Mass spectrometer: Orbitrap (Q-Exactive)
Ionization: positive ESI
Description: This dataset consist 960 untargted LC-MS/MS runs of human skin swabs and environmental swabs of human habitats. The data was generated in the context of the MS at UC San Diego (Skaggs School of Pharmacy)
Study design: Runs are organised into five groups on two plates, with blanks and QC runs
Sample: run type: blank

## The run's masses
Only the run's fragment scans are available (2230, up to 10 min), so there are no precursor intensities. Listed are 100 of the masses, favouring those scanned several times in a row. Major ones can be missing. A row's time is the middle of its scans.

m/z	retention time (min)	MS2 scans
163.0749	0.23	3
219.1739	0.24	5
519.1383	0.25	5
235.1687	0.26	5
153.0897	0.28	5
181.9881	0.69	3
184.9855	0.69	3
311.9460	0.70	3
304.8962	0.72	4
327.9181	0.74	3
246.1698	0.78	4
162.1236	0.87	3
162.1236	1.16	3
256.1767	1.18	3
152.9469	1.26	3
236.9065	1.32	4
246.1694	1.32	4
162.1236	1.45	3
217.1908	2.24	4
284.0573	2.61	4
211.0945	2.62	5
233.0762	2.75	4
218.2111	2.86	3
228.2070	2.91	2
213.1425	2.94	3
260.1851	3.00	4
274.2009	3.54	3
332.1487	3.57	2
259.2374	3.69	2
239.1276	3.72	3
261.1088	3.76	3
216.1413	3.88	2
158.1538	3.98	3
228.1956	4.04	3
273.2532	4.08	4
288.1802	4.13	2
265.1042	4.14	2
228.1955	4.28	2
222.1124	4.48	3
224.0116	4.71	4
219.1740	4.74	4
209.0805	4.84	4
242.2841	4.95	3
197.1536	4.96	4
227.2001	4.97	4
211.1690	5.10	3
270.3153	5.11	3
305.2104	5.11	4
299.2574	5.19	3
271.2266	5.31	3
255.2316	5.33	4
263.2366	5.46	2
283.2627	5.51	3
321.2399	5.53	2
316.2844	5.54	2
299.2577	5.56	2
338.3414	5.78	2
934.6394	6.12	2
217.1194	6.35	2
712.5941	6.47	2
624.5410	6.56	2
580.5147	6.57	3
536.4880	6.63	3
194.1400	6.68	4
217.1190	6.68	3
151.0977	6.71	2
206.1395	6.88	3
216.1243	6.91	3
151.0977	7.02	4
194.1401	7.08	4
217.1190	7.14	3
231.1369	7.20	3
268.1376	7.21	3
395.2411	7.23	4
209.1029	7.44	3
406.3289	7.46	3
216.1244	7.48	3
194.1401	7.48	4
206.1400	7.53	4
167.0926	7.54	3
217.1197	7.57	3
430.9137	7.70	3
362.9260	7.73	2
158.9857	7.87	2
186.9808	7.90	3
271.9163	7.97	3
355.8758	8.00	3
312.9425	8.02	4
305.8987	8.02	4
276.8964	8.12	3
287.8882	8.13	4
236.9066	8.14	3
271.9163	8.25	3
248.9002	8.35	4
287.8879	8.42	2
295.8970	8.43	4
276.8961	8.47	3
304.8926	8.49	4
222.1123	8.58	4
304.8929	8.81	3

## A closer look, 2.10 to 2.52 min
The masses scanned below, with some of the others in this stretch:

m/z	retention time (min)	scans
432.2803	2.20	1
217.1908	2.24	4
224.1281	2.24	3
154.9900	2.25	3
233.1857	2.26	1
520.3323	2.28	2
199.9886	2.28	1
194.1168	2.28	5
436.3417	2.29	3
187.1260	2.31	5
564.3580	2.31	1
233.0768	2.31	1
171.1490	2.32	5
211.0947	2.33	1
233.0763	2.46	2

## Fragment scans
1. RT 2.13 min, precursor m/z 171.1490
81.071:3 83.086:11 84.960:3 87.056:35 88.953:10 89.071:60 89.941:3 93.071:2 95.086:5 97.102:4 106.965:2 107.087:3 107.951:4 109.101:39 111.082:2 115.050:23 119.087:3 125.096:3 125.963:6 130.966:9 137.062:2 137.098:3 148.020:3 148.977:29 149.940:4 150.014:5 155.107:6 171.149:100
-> C9H19N2O+; most likely C9H18N2O as [M+H]+. No structure assigned.
Peak formulas, by exact mass: 83.086 C6H11+ loss of C3H8N2O | 87.056 C3H7N2O+ loss of C6H12 | 89.071 C3H9N2O+ loss of C6H10 | 95.086 C7H11+ loss of C2H8N2O | 97.102 C7H13+ loss of C2H6N2O | 109.101 C8H13+ loss of CH6N2O | 125.096 C8H13O+ loss of CH6N2 | 171.149 C9H19N2O+ precursor

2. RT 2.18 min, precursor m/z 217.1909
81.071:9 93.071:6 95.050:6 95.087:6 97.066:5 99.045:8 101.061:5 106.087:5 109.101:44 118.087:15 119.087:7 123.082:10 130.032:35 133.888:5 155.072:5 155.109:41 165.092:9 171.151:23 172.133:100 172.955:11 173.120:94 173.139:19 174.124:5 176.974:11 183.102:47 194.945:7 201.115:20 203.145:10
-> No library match. No confident formula. Mass differences fit C2H7N to 172.133. By mass alone: 172.133 C9H18NO2+.

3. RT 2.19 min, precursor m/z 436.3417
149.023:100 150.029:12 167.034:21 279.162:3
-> C26H46NO4+; most likely C26H42O4 as [M+NH4]+. No structure assigned. Class: Benzene and substituted derivatives.
Possible structures for C26H42O4 [M+NH4]+ (probability): Dinonyl phthalate, CCCCCCCCCOC(=O)c1ccccc1C(=O)OCCCCCCCCC, p=0.10 | dinonan-2-yl benzene-1,3-dicarboxylate, CCCCCCCC(C)OC(=O)c1cccc(C(=O)OC(C)CCCCCCC)c1, p=0.03 | Di(2,6-dimethyl-4-heptyl) phthalate, CC(C)CC(CC(C)C)OC(=O)c1ccccc1C(=O)OC(CC(C)C)CC(C)C, p=0.03 | something else, p=0.84
Peak formulas, by exact mass: 149.023 C8H5O3+ | 167.034 C8H7O4+

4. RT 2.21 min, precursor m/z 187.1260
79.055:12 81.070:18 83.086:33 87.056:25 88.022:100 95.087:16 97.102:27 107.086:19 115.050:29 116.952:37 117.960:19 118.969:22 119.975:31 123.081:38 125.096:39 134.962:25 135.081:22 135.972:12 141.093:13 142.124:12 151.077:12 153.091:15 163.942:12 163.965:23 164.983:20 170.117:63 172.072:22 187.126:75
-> Best ion formula, uncertain: C9H19N2S+. This spectrum alone may not be enough to confirm it. Much of the strong signal is not assigned to this ion.

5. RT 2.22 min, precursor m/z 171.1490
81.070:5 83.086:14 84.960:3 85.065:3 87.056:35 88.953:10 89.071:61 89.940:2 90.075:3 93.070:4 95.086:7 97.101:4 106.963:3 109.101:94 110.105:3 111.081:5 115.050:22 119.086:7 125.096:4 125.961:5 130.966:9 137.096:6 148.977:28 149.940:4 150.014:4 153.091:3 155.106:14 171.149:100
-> C9H19N2O+; most likely C9H18N2O as [M+H]+. No structure assigned.
Peak formulas, by exact mass: 81.070 C6H9+ loss of C3H10N2O | 83.086 C6H11+ loss of C3H8N2O | 87.056 C3H7N2O+ loss of C6H12 | 89.071 C3H9N2O+ loss of C6H10 | 95.086 C7H11+ loss of C2H8N2O | 97.101 C7H13+ loss of C2H6N2O | 109.101 C8H13+ loss of CH6N2O | 111.081 C7H11O+ loss of C2H8N2 | 125.096 C8H13O+ loss of CH6N2 | 171.149 C9H19N2O+ precursor

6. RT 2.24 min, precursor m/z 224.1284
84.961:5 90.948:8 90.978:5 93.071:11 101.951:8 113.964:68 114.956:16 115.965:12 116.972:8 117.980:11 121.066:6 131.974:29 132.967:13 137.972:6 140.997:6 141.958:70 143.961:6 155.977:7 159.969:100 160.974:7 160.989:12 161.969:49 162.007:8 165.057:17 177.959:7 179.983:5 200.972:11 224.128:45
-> Composition C12H18NO3+; not identified further. This scan alone may not settle the call. Much of the strong signal is not assigned to this ion.

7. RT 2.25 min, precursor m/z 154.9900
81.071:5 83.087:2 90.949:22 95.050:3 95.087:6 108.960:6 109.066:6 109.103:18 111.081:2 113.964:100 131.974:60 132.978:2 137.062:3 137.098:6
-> Likely iron adduct ion: FeC4H7N2O+.

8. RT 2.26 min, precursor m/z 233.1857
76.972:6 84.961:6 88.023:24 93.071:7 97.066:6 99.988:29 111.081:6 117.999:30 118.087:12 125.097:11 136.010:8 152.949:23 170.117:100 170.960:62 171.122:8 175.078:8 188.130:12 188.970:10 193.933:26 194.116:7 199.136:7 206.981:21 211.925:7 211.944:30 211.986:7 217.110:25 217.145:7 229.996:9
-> Best ion formula, uncertain: C11H25N2O3+. This ion alone may not settle the call. Much of the strong signal is not assigned to this ion.

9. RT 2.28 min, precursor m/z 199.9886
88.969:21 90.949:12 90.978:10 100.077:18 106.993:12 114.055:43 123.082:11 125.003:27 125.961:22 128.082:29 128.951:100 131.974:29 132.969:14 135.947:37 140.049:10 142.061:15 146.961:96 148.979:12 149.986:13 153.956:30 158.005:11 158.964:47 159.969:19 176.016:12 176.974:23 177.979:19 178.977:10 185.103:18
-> Likely inorganic or metal-containing ion.

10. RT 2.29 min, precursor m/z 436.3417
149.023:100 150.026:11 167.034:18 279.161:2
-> C26H46NO4+; most likely C26H42O4 as [M+NH4]+. No structure assigned. Class: Benzene and substituted derivatives.
Possible structures for C26H42O4 [M+NH4]+ (probability): Dinonyl phthalate, CCCCCCCCCOC(=O)c1ccccc1C(=O)OCCCCCCCCC, p=0.10 | dinonan-2-yl benzene-1,3-dicarboxylate, CCCCCCCC(C)OC(=O)c1cccc(C(=O)OC(C)CCCCCCC)c1, p=0.03 | Di(2,6-dimethyl-4-heptyl) phthalate, CC(C)CC(CC(C)C)OC(=O)c1ccccc1C(=O)OC(CC(C)C)CC(C)C, p=0.03 | something else, p=0.84
Peak formulas, by exact mass: 149.023 C8H5O3+ | 167.034 C8H7O4+

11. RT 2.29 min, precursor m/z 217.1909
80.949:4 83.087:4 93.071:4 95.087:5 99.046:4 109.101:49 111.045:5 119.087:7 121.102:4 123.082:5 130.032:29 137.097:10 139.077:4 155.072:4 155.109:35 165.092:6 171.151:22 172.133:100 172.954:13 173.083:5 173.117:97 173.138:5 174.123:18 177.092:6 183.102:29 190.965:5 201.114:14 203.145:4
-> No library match. No confident formula. Mass differences fit C2H7N to 172.133.

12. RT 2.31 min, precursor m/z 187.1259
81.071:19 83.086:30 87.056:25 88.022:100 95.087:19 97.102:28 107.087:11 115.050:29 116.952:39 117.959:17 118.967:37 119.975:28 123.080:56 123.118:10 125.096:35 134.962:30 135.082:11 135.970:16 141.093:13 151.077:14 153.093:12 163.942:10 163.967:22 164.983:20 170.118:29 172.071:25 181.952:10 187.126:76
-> Best ion formula, uncertain: C9H19N2S+. This spectrum alone may not be enough to confirm it. Much of the strong signal is not assigned to this ion.

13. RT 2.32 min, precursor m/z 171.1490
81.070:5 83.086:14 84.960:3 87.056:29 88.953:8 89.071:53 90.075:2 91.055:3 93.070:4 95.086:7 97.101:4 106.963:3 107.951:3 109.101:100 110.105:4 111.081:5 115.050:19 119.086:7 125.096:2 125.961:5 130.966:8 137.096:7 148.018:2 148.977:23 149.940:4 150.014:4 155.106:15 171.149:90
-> C9H19N2O+; most likely C9H18N2O as [M+H]+. No structure assigned.
Peak formulas, by exact mass: 81.070 C6H9+ loss of C3H10N2O | 83.086 C6H11+ loss of C3H8N2O | 87.056 C3H7N2O+ loss of C6H12 | 89.071 C3H9N2O+ loss of C6H10 | 95.086 C7H11+ loss of C2H8N2O | 109.101 C8H13+ loss of CH6N2O | 111.081 C7H11O+ loss of C2H8N2 | 171.149 C9H19N2O+ precursor

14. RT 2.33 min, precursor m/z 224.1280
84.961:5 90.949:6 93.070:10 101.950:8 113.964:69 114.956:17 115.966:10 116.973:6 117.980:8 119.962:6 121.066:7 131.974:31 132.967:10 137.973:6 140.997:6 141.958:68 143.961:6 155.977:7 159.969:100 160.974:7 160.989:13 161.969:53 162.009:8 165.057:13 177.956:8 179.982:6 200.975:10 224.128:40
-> Best ion formula, uncertain: C12H18NO3+. This scan alone may not settle the call. Much of the strong signal is not assigned to this ion.

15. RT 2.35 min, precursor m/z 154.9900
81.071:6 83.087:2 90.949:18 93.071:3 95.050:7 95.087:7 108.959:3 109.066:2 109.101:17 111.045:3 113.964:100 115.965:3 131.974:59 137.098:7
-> Likely iron adduct ion: FeC4H7N2O+.

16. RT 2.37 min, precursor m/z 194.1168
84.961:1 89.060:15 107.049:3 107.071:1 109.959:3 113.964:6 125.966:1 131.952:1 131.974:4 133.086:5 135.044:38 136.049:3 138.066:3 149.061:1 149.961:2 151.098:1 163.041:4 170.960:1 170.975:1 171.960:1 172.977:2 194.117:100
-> Composition C11H16NO2+; not identified further. This scan alone may not settle the call.
Peak formulas, by exact mass: 107.049 C7H7O+ loss of C4H9NO | 135.044 C8H7O2+ loss of C3H9N | 194.117 C11H16NO2+ precursor

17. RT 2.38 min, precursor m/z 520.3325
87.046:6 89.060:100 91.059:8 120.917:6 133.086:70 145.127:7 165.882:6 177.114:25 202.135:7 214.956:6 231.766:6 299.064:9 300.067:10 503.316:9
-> [M+NH4]+ of C22H46O12, probably undecaethylene glycol, OCCOCCOCCOCCOCCOCCOCCOCCOCCOCCOCCO. Class: Organooxygen compounds. This scan alone may not settle the call.
Possible structures for C22H46O12 [M+NH4]+ (probability): undecaethylene glycol, OCCOCCOCCOCCOCCOCCOCCOCCOCCOCCOCCO, p=0.78 | something else, p=0.22
Peak formulas, by exact mass: 89.060 C4H9O2+ | 133.086 C6H13O3+

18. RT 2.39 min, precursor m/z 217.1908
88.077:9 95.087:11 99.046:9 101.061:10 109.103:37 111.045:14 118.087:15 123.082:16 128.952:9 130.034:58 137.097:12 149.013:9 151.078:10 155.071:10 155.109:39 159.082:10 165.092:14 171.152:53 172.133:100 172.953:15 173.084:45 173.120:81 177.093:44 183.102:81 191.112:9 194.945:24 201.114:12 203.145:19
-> Best ion formula, uncertain: C11H25N2O2+.

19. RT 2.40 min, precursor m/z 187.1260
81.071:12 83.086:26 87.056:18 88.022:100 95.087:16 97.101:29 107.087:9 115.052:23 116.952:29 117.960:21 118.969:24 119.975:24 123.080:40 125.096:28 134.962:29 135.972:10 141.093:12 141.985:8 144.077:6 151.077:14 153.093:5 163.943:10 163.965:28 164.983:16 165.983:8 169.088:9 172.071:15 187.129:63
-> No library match. No confident formula. By mass alone: 97.101 C7H13+, 83.086 C6H11+.

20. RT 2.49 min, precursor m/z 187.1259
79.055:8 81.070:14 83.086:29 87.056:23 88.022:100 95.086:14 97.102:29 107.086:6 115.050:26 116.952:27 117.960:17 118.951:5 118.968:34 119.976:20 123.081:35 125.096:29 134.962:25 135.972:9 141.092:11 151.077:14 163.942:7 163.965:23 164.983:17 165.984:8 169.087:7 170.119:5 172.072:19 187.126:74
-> Best ion formula, uncertain: C9H19N2S+. This spectrum alone may not be enough to confirm it. Much of the strong signal is not assigned to this ion.

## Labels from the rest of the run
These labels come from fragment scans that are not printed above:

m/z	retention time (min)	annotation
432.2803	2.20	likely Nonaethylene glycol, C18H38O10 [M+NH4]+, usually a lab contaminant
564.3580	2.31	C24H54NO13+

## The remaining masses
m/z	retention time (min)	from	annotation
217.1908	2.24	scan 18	tentatively C11H25N2O2+
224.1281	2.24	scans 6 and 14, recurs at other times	probably C12H18NO3+ (the spectrum may be mixed) (perhaps background, or a peak's tail)
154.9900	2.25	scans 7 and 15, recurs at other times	probably an iron adduct ion (perhaps background, or a peak's tail)
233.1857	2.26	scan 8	tentatively C11H25N2O3+ (the spectrum may be mixed)
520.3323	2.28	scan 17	likely undecaethylene glycol, C22H46O12 [M+NH4]+, usually a lab contaminant
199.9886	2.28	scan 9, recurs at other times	probably an inorganic or metal-containing ion (perhaps background, or a peak's tail)
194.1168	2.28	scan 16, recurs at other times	probably C11H16NO2+ (perhaps background, or a peak's tail)
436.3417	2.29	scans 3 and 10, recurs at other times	probably C26H42O4 [M+NH4]+ (perhaps background, or a peak's tail)
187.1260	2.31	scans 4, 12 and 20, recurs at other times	tentatively C9H19N2S+ (the spectrum may be mixed) (perhaps background, or a peak's tail)
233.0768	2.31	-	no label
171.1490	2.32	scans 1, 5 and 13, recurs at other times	probably C9H18N2O [M+H]+ (perhaps background, or a peak's tail)
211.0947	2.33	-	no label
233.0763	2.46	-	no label